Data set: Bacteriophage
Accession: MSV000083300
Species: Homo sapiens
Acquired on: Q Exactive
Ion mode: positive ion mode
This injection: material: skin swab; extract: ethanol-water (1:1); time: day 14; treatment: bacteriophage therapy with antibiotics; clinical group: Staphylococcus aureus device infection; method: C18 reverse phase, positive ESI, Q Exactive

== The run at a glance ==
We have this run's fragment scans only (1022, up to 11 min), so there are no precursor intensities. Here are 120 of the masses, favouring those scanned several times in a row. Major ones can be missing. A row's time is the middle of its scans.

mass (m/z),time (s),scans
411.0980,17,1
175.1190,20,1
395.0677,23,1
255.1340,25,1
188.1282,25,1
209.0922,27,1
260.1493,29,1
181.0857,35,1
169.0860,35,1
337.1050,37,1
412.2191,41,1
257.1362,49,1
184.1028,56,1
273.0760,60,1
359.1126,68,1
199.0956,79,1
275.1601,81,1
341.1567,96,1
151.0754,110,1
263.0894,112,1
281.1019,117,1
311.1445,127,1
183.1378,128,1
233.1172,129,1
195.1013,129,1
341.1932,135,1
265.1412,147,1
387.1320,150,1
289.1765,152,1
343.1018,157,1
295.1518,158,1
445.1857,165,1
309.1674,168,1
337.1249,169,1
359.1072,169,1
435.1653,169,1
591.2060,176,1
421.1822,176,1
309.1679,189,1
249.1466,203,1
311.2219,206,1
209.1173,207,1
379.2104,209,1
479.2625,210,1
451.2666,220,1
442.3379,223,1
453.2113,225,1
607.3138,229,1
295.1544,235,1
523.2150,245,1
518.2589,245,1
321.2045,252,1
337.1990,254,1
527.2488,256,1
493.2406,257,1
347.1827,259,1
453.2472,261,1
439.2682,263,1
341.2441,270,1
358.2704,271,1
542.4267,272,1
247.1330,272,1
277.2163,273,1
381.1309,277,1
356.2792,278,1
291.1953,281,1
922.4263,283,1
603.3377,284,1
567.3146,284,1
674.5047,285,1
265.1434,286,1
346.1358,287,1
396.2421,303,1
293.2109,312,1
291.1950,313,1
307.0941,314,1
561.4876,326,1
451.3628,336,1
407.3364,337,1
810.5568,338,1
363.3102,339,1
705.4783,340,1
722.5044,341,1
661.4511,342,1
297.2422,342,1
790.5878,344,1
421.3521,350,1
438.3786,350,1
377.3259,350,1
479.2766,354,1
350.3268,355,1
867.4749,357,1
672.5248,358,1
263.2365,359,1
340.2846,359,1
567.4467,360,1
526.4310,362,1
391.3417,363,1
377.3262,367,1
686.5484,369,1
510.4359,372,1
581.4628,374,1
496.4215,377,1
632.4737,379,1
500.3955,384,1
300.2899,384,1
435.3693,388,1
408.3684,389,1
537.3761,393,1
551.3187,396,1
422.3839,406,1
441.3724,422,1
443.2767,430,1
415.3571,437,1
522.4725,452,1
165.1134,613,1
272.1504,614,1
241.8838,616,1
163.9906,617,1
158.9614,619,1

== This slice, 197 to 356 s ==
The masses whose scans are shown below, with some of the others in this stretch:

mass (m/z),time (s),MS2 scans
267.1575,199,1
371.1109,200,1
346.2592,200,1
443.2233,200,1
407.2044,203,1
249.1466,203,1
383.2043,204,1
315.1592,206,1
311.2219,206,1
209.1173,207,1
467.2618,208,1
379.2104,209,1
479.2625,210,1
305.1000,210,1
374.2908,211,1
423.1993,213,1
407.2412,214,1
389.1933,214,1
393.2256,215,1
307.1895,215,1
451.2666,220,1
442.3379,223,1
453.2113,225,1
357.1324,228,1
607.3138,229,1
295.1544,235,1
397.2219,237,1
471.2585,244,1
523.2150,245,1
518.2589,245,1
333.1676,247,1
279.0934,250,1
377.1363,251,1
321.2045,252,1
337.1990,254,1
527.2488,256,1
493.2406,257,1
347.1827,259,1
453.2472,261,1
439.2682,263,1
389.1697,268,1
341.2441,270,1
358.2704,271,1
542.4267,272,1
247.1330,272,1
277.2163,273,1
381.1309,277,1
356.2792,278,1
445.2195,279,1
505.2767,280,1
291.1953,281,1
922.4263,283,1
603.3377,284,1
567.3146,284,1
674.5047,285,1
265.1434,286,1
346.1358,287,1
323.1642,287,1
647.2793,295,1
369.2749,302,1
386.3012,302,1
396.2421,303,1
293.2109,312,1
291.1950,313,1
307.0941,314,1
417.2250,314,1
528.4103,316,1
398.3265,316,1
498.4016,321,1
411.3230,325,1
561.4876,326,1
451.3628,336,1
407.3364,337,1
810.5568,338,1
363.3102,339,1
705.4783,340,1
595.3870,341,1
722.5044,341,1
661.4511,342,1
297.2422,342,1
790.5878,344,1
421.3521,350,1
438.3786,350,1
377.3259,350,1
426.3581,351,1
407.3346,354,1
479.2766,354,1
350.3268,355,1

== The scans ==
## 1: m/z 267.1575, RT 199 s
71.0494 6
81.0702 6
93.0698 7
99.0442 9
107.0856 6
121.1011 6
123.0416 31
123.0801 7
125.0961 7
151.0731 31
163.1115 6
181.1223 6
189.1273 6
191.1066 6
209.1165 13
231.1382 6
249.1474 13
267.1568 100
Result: Tentative composition C13H24NaO4+. The call may need more than this one scan.
Peak assignments: 267.1568 precursor; 189.1273 C13H17O+; 181.1223 C11H17O2+; 163.1115 C11H15O+; 151.0731 C7H12NaO2+; 125.0961 C8H13O+; 123.0801 C8H11O+; 123.0416 C5H8NaO2+; 121.1011 C9H13+; 107.0856 C8H11+; 99.0442 C5H7O2+; 93.0698 C7H9+; 81.0702 C6H9+; 71.0494 C4H7O+
Ranked candidates for C13H24O4 [M+Na]+: Brassylic acid, O=C(O)CCCCCCCCCCCC(=O)O 19%; CC(C)C(O)C1(C)CCC(C(=O)O)C(C)(C)O1 3%; other 78%

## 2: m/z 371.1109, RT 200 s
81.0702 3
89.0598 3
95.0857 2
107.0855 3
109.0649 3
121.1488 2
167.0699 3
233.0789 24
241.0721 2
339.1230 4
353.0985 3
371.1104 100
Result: Likely formula C18H20O7 ([M+Na]+, ion C18H20NaO7+). This scan alone may not settle the call.
Peak assignments: 371.1104 precursor; 233.0789 C11H14NaO4+; 167.0699 C9H11O3+; 109.0649 C7H9O+; 107.0855 C8H11+; 95.0857 C7H11+; 89.0598 C4H9O2+; 81.0702 C6H9+

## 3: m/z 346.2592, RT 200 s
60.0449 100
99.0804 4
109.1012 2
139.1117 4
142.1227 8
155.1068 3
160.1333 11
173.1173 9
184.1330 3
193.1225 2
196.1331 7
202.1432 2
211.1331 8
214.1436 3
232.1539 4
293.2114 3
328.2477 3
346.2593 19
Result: Composition C18H36NO5+; not identified further. This scan alone may not settle the call.
Peak assignments: 346.2593 precursor; 173.1173 C9H17O3+; 160.1333 C8H18NO2+; 139.1117 C9H15O+; 99.0804 C6H11O+

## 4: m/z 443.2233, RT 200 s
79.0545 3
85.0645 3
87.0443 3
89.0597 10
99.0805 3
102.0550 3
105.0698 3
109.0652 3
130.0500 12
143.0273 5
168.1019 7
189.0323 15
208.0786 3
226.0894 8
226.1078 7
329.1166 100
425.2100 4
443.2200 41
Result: By mass alone: 130.0500 C5H8NO3+, 89.0597 C4H9O2+.

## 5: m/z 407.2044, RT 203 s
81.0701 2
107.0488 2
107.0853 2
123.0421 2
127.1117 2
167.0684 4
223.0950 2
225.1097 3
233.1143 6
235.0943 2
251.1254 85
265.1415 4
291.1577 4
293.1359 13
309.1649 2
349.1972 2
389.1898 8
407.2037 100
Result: Tentative composition C20H32NaO7+. This scan alone may not settle the call.
Peak assignments: 407.2037 precursor; 293.1359 C14H22NaO5+; 291.1577 C15H24NaO4+; 265.1415 C13H22NaO4+; 251.1254 C12H20NaO4+; 233.1143 C12H18NaO3+; 167.0684 C7H12NaO3+

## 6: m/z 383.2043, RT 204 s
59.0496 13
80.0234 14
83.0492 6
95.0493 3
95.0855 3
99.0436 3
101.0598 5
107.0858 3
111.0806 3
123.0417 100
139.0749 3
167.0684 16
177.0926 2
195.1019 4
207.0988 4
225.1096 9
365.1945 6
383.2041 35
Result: Tentative composition C18H32NaO7+. This ion alone may not settle the call.
Peak assignments: 383.2041 precursor; 365.1945 C18H30NaO6+ (H2O lost); 225.1096 C10H18NaO4+; 207.0988 C10H16NaO3+; 195.1019 C11H15O3+; 167.0684 C7H12NaO3+; 123.0417 C5H8NaO2+; 101.0598 C5H9O2+; 83.0492 C5H7O+; 59.0496 C3H7O+

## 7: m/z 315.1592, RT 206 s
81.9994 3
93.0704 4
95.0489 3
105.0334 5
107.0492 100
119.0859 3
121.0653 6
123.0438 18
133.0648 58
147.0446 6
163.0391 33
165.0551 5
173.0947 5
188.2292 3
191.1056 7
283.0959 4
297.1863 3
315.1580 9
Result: Composition C19H23O4+; not identified further.
Peak assignments: 315.1580 precursor; 165.0551 C9H9O3+; 163.0391 C9H7O3+; 147.0446 C9H7O2+; 133.0648 C9H9O+; 123.0438 C7H7O2+; 121.0653 C8H9O+; 107.0492 C7H7O+; 105.0334 C7H5O+; 93.0704 C7H9+

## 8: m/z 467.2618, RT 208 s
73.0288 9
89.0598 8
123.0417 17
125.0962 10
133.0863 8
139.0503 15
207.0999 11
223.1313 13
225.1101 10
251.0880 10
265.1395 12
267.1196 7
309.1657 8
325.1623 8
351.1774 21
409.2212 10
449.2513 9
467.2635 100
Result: Likely formula C23H40O8 ([M+Na]+, ion C23H40NaO8+). This scan alone may not settle the call.
Peak assignments: 467.2635 precursor; 449.2513 C23H38NaO7+ (H2O lost); 351.1774 C17H28NaO6+; 325.1623 C15H26NaO6+; 267.1196 C12H20NaO5+; 225.1101 C10H18NaO4+; 223.1313 C11H20NaO3+; 207.0999 C10H16NaO3+; 133.0863 C6H13O3+; 125.0962 C8H13O+; 123.0417 C5H8NaO2+; 89.0598 C4H9O2+; 73.0288 C3H5O2+

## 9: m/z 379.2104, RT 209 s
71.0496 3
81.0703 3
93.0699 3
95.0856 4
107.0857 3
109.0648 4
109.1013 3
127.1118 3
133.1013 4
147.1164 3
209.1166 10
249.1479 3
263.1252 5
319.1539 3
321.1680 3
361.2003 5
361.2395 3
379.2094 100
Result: Tentative composition C19H32NaO6+. This scan alone may not settle the call.
Peak assignments: 379.2094 precursor; 321.1680 C16H26NaO5+ (C3H6O lost); 263.1252 C13H20NaO4+; 249.1479 C15H21O3+; 209.1166 C12H17O3+; 147.1164 C11H15+; 133.1013 C10H13+; 127.1118 C8H15O+; 109.1013 C8H13+; 109.0648 C7H9O+; 107.0857 C8H11+; 95.0856 C7H11+; 93.0699 C7H9+; 81.0703 C6H9+; 71.0496 C4H7O+

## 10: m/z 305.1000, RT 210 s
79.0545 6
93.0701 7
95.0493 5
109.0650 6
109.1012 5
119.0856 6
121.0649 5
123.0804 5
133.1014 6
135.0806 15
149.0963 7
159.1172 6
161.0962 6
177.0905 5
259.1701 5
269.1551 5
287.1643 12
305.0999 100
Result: Tentative composition C14H18NaO6+. This scan alone may not settle the call.
Peak assignments: 305.0999 precursor; 177.0905 C11H13O2+; 161.0962 C11H13O+; 159.1172 C12H15+; 149.0963 C10H13O+; 135.0806 C9H11O+; 133.1014 C10H13+; 123.0804 C8H11O+; 121.0649 C8H9O+; 119.0856 C9H11+; 109.1012 C8H13+; 109.0650 C7H9O+; 95.0493 C6H7O+; 93.0701 C7H9+; 79.0545 C6H7+
Ranked candidates for C14H18O6 [M+Na]+: diethyl 2,5-dioxobicyclo[2.2.2]octane-1,4-dicarboxylate, CCOC(=O)C12CCC(C(=O)OCC)(CC1=O)C(=O)C2 15%; other 85%

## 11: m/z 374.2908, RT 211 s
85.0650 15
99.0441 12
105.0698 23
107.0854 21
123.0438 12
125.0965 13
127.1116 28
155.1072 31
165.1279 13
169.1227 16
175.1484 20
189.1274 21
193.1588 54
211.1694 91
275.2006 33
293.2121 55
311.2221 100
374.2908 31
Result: Formula candidates: C20H40NO5+ 0.75. Assuming C20H40NO5+: fragment formulas: 311.2221 C18H31O4+, 293.2121 C18H29O3+, 275.2006 C18H27O2+, 211.1694 C13H23O2+, 193.1588 C13H21O+, 189.1274 C13H17O+, 175.1484 C13H19+, 169.1227 C10H17O2+, 165.1279 C11H17O+, 155.1072 C9H15O2+, 127.1116 C8H15O+, 125.0965 C8H13O+, 123.0438 C7H7O2+, 107.0854 C8H11+, 105.0698 C8H9+, 99.0441 C5H7O2+, 85.0650 C5H9O+.

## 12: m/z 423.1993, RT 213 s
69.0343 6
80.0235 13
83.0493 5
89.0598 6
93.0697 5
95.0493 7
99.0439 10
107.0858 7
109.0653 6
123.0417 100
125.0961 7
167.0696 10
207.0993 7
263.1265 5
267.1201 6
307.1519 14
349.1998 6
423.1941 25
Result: Tentative composition C20H32NaO8+. This ion alone may not settle the call.
Peak assignments: 423.1941 precursor; 349.1998 C18H30NaO5+ (C2H2O3 lost); 307.1519 C15H24NaO5+; 267.1201 C12H20NaO5+; 263.1265 C13H20NaO4+; 207.0993 C10H16NaO3+; 167.0696 C9H11O3+; 125.0961 C8H13O+; 123.0417 C5H8NaO2+; 109.0653 C7H9O+; 107.0858 C8H11+; 99.0439 C5H7O2+; 95.0493 C6H7O+; 93.0697 C7H9+; 89.0598 C4H9O2+; 83.0493 C5H7O+; 69.0343 C4H5O+

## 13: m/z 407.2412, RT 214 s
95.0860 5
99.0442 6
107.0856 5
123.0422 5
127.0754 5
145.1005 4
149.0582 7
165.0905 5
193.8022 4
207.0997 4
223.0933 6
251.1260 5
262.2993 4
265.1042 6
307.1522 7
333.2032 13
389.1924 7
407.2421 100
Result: Tentative composition C21H36NaO6+. This scan alone may not settle the call.
Peak assignments: 407.2421 precursor; 333.2032 C18H30NaO4+ (C3H6O2 lost); 307.1522 C15H24NaO5+; 265.1042 C12H18NaO5+; 251.1260 C12H20NaO4+; 223.0933 C10H16NaO4+; 207.0997 C10H16NaO3+; 165.0905 C10H13O2+; 149.0582 C7H10NaO2+; 145.1005 C11H13+; 127.0754 C7H11O2+; 123.0422 C5H8NaO2+; 107.0856 C8H11+; 99.0442 C5H7O2+; 95.0860 C7H11+

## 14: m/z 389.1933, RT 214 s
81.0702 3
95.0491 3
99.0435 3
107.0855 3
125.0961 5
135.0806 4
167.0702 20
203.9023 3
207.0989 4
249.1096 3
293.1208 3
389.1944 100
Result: Tentative composition C20H30NaO6+.
Peak assignments: 389.1944 precursor; 249.1096 C12H18NaO4+; 207.0989 C10H16NaO3+; 167.0702 C9H11O3+; 135.0806 C9H11O+; 125.0961 C8H13O+; 107.0855 C8H11+; 99.0435 C5H7O2+; 95.0491 C6H7O+; 81.0702 C6H9+
Ranked candidates for C20H30O6 [M+Na]+: CC1=CC2OC3C(OC4CCCCO4)C(O)C(C)(C2(CO)CC1)C31CO1 11%; other 89%

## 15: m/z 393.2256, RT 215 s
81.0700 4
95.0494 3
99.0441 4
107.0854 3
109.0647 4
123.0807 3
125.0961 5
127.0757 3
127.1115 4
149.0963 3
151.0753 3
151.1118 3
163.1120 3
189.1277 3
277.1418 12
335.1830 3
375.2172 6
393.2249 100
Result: By mass alone: 163.1120 C11H15O+, 151.1118 C10H15O+, 149.0963 C10H13O+, 127.1115 C8H15O+, 127.0757 C7H11O2+, 125.0961 C8H13O+, 123.0807 C8H11O+, 109.0647 C7H9O+, 107.0854 C8H11+, 99.0441 C5H7O2+, 95.0494 C6H7O+, 81.0700 C6H9+.

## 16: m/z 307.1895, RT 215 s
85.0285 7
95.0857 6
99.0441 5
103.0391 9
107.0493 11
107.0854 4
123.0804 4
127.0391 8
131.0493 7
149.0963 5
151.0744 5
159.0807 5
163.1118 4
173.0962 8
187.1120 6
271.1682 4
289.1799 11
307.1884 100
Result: Precursor loses H2O to 289.1799, 2 H2O to 271.1682. Formula candidates: C18H27O4+ 0.89. Assuming C18H27O4+: assigned product ions: 289.1799 C18H25O3+, 187.1120 C13H15O+, 173.0962 C12H13O+, 163.1118 C11H15O+, 159.0807 C11H11O+, 149.0963 C10H13O+, 131.0493 C9H7O+, 127.0391 C6H7O3+, 123.0804 C8H11O+, 107.0854 C8H11+, 107.0493 C7H7O+, 103.0391 C4H7O3+, 99.0441 C5H7O2+, 95.0857 C7H11+, 85.0285 C4H5O2+. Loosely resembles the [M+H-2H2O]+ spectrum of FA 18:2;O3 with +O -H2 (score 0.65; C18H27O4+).

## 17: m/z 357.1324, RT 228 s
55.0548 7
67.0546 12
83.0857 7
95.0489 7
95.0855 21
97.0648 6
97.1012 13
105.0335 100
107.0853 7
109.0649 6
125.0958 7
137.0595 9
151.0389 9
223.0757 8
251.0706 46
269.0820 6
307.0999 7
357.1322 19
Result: By mass alone: 125.0958 C8H13O+, 109.0649 C7H9O+, 107.0853 C8H11+, 97.1012 C7H13+, 97.0648 C6H9O+, 95.0855 C7H11+, 95.0489 C6H7O+, 83.0857 C6H11+, 67.0546 C5H7+, 55.0548 C4H7+. Formula candidates: C20H21O6+ 0.25.

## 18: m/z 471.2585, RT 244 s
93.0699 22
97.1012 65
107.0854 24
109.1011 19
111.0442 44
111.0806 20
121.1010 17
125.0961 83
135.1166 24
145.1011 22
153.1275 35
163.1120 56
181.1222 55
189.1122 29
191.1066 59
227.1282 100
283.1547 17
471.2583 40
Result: Tentative composition C24H39O9+.
Peak assignments: 471.2583 precursor; 283.1547 C15H23O5+; 227.1282 C12H19O4+; 191.1066 C12H15O2+; 189.1122 C9H17O4+; 181.1222 C11H17O2+; 163.1120 C11H15O+; 153.1275 C10H17O+; 145.1011 C11H13+; 135.1166 C10H15+; 125.0961 C8H13O+; 121.1010 C9H13+; 111.0806 C7H11O+; 111.0442 C6H7O2+; 109.1011 C8H13+; 107.0854 C8H11+; 97.1012 C7H13+; 93.0699 C7H9+

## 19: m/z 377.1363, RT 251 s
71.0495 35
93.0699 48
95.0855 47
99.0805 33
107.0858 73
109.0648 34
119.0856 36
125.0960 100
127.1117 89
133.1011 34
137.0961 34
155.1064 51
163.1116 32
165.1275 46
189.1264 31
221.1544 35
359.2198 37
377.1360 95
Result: Composition C21H22NaO5+; not identified further. This ion alone may not settle the call.
Peak assignments: 377.1360 precursor; 165.1275 C11H17O+; 163.1116 C11H15O+; 155.1064 C9H15O2+; 137.0961 C9H13O+; 133.1011 C10H13+; 127.1117 C8H15O+; 125.0960 C8H13O+; 119.0856 C9H11+; 109.0648 C7H9O+; 107.0858 C8H11+; 99.0805 C6H11O+; 95.0855 C7H11+; 93.0699 C7H9+; 71.0495 C4H7O+

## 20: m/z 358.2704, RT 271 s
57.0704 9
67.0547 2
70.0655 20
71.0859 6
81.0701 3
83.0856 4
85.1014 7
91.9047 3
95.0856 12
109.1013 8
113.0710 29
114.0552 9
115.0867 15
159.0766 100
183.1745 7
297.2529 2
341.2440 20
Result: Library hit: Citrulline-C12:0; C18H35N3O4; [M+H]+; CCCCCCCCCCCC(=O)NC(CCCNC(N)=O)C(=O)O. Branching and double-bond position are not determined by this spectrum.
Peak assignments: 341.2440 C18H33N2O4+ (NH3 lost); 297.2529 C17H33N2O2+ (CH3NO2 lost); 183.1745 C12H23O+; 159.0766 C6H11N2O3+; 115.0867 C5H11N2O+; 114.0552 C5H8NO2+; 113.0710 C5H9N2O+; 109.1013 C8H13+; 95.0856 C7H11+; 85.1014 C6H13+; 83.0856 C6H11+; 81.0701 C6H9+

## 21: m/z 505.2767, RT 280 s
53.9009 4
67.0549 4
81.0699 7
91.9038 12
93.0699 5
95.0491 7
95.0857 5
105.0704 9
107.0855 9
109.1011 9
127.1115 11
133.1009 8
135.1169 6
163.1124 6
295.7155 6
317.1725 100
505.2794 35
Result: Likely formula C26H42O8 ([M+Na]+, ion C26H42NaO8+).
Peak assignments: 505.2794 precursor; 317.1725 C17H26NaO4+; 163.1124 C11H15O+; 135.1169 C10H15+; 133.1009 C10H13+; 127.1115 C8H15O+; 109.1011 C8H13+; 107.0855 C8H11+; 105.0704 C8H9+; 95.0857 C7H11+; 95.0491 C6H7O+; 93.0699 C7H9+; 81.0699 C6H9+; 67.0549 C5H7+

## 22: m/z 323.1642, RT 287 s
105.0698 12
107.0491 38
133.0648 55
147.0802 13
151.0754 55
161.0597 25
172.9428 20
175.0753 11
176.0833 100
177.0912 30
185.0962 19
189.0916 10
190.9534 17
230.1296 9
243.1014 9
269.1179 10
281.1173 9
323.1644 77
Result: Level 4: C21H23O3+.
Peak assignments: 323.1644 precursor; 281.1173 C18H17O3+ (C3H6 lost); 269.1179 C17H17O3+ (C4H6 lost); 243.1014 C15H15O3+ (C6H8 lost); 189.0916 C12H13O2+; 185.0962 C13H13O+; 177.0912 C11H13O2+; 176.0833 C11H12O2+•; 175.0753 C11H11O2+; 161.0597 C10H9O2+; 151.0754 C9H11O2+; 147.0802 C10H11O+; 133.0648 C9H9O+; 107.0491 C7H7O+; 105.0698 C8H9+

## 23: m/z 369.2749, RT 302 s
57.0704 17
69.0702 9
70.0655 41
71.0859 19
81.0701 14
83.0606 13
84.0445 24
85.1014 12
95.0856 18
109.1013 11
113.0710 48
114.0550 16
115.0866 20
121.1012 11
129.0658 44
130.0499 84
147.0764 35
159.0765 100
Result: Composition C20H37N2O4+; not identified further.
Peak assignments: 159.0765 C6H11N2O3+; 147.0764 C5H11N2O3+; 130.0499 C5H8NO3+; 129.0658 C5H9N2O2+; 121.1012 C9H13+; 115.0866 C5H11N2O+; 114.0550 C5H8NO2+; 113.0710 C5H9N2O+; 109.1013 C8H13+; 95.0856 C7H11+; 85.1014 C6H13+; 84.0445 C4H6NO+; 83.0606 C4H7N2+; 81.0701 C6H9+; 71.0859 C5H11+; 70.0655 C4H8N+; 69.0702 C5H9+; 57.0704 C4H9+

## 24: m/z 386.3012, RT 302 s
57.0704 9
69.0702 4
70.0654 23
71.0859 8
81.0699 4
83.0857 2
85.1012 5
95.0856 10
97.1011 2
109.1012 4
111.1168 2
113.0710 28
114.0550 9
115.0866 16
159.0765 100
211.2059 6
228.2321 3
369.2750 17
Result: C20H39N3O4, seen as [M+H]+. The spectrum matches Citrulline-C14:0, CCCCCCCCCCCCCC(=O)NC(CCCNC(N)=O)C(=O)O (MSI level 2). Branching and double-bond position are not determined by this spectrum.
Peak assignments: 228.2321 C14H30NO+; 159.0765 C6H11N2O3+; 115.0866 C5H11N2O+; 114.0550 C5H8NO2+; 113.0710 C5H9N2O+; 111.1168 C8H15+; 109.1012 C8H13+; 97.1011 C7H13+; 95.0856 C7H11+; 85.1012 C6H13+; 83.0857 C6H11+; 81.0699 C6H9+; 71.0859 C5H11+; 70.0654 C4H8N+; 69.0702 C5H9+; 57.0704 C4H9+

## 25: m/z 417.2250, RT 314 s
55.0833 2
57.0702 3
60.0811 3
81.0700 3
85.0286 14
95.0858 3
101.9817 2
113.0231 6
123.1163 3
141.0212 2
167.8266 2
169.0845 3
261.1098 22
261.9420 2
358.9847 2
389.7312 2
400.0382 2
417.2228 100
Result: Tentative composition C22H34NaO6+.
Peak assignments: 417.2228 precursor; 261.1098 C13H18NaO4+; 169.0845 C7H14NaO3+; 123.1163 C9H15+; 113.0231 C5H5O3+; 95.0858 C7H11+; 85.0286 C4H5O2+; 81.0700 C6H9+; 57.0702 C4H9+

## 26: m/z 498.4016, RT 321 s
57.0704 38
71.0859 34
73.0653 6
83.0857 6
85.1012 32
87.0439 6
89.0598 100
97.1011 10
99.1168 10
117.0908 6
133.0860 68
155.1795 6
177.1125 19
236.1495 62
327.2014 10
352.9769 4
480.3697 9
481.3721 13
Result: Composition C25H56NO8+; not identified further. Class: Organooxygen compounds.
Peak assignments: 327.2014 C14H31O8+; 236.1495 C10H22NO5+; 177.1125 C8H17O4+; 155.1795 C11H23+; 133.0860 C6H13O3+; 117.0908 C6H13O2+; 99.1168 C7H15+; 97.1011 C7H13+; 89.0598 C4H9O2+; 87.0439 C4H7O2+; 85.1012 C6H13+; 83.0857 C6H11+; 73.0653 C4H9O+; 71.0859 C5H11+; 57.0704 C4H9+

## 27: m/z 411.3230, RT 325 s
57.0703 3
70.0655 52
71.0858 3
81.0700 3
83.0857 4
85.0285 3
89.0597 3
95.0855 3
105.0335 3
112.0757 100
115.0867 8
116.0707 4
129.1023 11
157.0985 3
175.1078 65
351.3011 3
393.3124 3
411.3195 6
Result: Level 3: related to the [M+H]+ ion of a known compound, CCCCCCCCCCCCCCCC(=O)NCCCC(NC(C)=O)C(=O)O, with -H2 (-2.0157 Da). Ion C23H43N2O4+, neutral C23H42N2O4. Probably two fewer hydrogens (one more ring or double bond); the site is not known. The link is tentative.
Peak assignments: 411.3195 precursor; 393.3124 C23H41N2O3+ (H2O lost); 351.3011 C21H39N2O2+ (C2H4O2 lost); 175.1078 C7H15N2O3+; 129.1023 C6H13N2O+; 116.0707 C5H10NO2+; 115.0867 C5H11N2O+; 112.0757 C6H10NO+; 95.0855 C7H11+; 83.0857 C6H11+; 81.0700 C6H9+; 71.0858 C5H11+; 70.0655 C4H8N+; 57.0703 C4H9+

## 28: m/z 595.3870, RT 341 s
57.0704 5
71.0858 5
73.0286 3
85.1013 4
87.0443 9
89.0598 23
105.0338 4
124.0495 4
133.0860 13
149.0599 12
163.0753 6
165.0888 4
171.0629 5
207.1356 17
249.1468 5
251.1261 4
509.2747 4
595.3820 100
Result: By mass alone: 133.0860 C6H13O3+, 89.0598 C4H9O2+, 87.0443 C4H7O2+, 85.1013 C6H13+, 73.0286 C3H5O2+, 71.0858 C5H11+, 57.0704 C4H9+.

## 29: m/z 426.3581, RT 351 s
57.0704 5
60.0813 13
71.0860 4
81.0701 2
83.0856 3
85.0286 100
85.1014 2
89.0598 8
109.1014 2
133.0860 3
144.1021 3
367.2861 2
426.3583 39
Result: Composition C25H48NO4+; not identified further.
Peak assignments: 426.3583 precursor; 85.0286 C4H5O2+; 60.0813 C3H10N+; 57.0704 C4H9+

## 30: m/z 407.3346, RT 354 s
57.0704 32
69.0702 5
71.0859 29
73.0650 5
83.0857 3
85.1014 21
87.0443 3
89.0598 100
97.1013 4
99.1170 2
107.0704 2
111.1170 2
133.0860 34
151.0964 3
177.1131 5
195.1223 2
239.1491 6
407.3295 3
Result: By mass alone: 133.0860 C6H13O3+, 89.0598 C4H9O2+, 85.1014 C6H13+, 73.0650 C4H9O+, 71.0859 C5H11+, 57.0704 C4H9+.

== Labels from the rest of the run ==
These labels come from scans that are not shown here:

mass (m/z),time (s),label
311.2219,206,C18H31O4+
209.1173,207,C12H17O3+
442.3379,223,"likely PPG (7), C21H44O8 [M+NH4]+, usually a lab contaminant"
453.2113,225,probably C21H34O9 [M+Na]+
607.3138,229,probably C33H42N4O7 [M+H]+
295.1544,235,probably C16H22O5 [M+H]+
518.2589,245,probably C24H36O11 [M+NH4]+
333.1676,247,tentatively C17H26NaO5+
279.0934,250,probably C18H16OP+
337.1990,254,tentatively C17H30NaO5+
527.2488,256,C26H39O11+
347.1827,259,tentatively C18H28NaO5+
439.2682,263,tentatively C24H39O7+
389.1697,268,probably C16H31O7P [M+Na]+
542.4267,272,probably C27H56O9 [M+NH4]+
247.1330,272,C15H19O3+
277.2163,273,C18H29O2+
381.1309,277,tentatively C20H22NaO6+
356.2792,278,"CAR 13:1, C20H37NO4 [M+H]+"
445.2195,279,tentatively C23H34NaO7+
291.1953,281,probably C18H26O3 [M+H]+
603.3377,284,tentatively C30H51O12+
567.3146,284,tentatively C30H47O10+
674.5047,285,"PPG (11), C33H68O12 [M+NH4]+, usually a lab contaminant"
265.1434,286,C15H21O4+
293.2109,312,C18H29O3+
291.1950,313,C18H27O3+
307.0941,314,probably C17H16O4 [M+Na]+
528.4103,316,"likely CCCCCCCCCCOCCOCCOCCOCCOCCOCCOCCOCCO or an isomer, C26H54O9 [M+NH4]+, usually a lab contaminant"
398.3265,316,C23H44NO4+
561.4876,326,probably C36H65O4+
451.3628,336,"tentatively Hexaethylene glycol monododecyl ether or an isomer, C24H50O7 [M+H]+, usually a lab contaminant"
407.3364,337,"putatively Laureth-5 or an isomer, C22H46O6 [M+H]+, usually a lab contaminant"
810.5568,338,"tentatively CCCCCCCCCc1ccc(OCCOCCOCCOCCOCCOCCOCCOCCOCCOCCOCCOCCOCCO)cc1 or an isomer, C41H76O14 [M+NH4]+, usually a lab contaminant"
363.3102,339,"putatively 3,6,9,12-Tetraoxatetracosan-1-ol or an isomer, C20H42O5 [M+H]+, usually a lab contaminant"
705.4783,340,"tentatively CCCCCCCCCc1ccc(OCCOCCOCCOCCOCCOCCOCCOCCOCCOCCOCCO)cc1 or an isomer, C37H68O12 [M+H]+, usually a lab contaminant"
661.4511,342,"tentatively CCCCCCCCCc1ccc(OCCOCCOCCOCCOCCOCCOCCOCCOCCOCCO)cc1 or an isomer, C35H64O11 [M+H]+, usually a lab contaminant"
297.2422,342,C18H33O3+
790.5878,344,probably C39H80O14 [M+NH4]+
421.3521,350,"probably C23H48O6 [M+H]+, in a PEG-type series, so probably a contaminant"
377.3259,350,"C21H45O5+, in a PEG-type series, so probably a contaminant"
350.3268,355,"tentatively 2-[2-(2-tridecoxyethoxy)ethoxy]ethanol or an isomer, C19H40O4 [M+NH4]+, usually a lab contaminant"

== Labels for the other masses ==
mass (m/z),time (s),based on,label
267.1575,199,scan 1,tentatively C13H24NaO4+
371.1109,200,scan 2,probably C18H20O7 [M+Na]+
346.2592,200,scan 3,probably C18H36NO5+
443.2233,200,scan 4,unknown
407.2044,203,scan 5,tentatively C20H32NaO7+
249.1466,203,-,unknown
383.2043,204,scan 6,tentatively C18H32NaO7+
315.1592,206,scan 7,C19H23O4+
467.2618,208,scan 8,probably C23H40O8 [M+Na]+
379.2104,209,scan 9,tentatively C19H32NaO6+
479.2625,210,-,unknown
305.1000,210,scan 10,tentatively C14H18NaO6+
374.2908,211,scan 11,unknown
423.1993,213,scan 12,tentatively C20H32NaO8+
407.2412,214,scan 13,tentatively C21H36NaO6+
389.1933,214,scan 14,tentatively C20H30NaO6+
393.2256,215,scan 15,unknown
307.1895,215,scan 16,unknown
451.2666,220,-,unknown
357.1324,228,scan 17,unknown
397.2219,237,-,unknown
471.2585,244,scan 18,tentatively C24H39O9+
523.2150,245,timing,probably [M+Na]+ of the molecule that gives 518.2589 (C24H36O11)
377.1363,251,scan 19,probably C21H22NaO5+
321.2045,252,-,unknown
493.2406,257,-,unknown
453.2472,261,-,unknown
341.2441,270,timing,probably [M+H-NH3]+ of the molecule that gives 358.2704 (putatively Citrulline-C12:0 or an isomer)
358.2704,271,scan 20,"putatively Citrulline-C12:0 or an isomer, C18H35N3O4 [M+H]+"
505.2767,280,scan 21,probably C26H42O8 [M+Na]+
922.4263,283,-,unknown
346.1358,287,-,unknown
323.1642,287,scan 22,C21H23O3+
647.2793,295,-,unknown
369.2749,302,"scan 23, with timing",probably [M+H-NH3]+ of the molecule that gives 386.3012 (putatively Citrulline-C14:0 or an isomer)
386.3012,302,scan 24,"putatively Citrulline-C14:0 or an isomer, C20H39N3O4 [M+H]+"
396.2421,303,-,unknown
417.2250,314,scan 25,tentatively C22H34NaO6+
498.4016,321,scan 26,C25H56NO8+
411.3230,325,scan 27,probably C23H42N2O4 [M+H]+
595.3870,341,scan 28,unknown
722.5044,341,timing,"probably [M+NH4]+ of the molecule that gives 705.4783 (C37H68O12), usually a lab contaminant"
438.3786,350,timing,"probably [M+NH4]+ of the molecule that gives 421.3521 (C23H48O6), in a PEG-type series, so probably a contaminant"
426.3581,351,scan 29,C25H48NO4+
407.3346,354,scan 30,unknown
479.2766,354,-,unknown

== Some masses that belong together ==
- At 245 s, 2 masses probably come from one molecule, C24H36O11: 518.2589 [M+NH4]+ and 523.2150 [M+Na]+.
- At 271 s, 2 masses probably come from one molecule, putatively Citrulline-C12:0 or an isomer (C18H35N3O4): 358.2704 [M+H]+ and 341.2441 [M+H-NH3]+.
- At 302 s, 2 masses probably come from one molecule, putatively Citrulline-C14:0 or an isomer (C20H39N3O4): 386.3012 [M+H]+ and 369.2749 [M+H-NH3]+.
- At 340 s, 2 masses probably come from one molecule, tentatively CCCCCCCCCc1ccc(OCCOCCOCCOCCOCCOCCOCCOCCOCCOCCOCCO)cc1 or an isomer (C37H68O12), usually a lab contaminant: 705.4783 [M+H]+ and 722.5044 [M+NH4]+.
- At 350 s, 2 masses probably come from one molecule, C23H48O6, in a PEG-type series, so probably a contaminant: 421.3521 [M+H]+ and 438.3786 [M+NH4]+.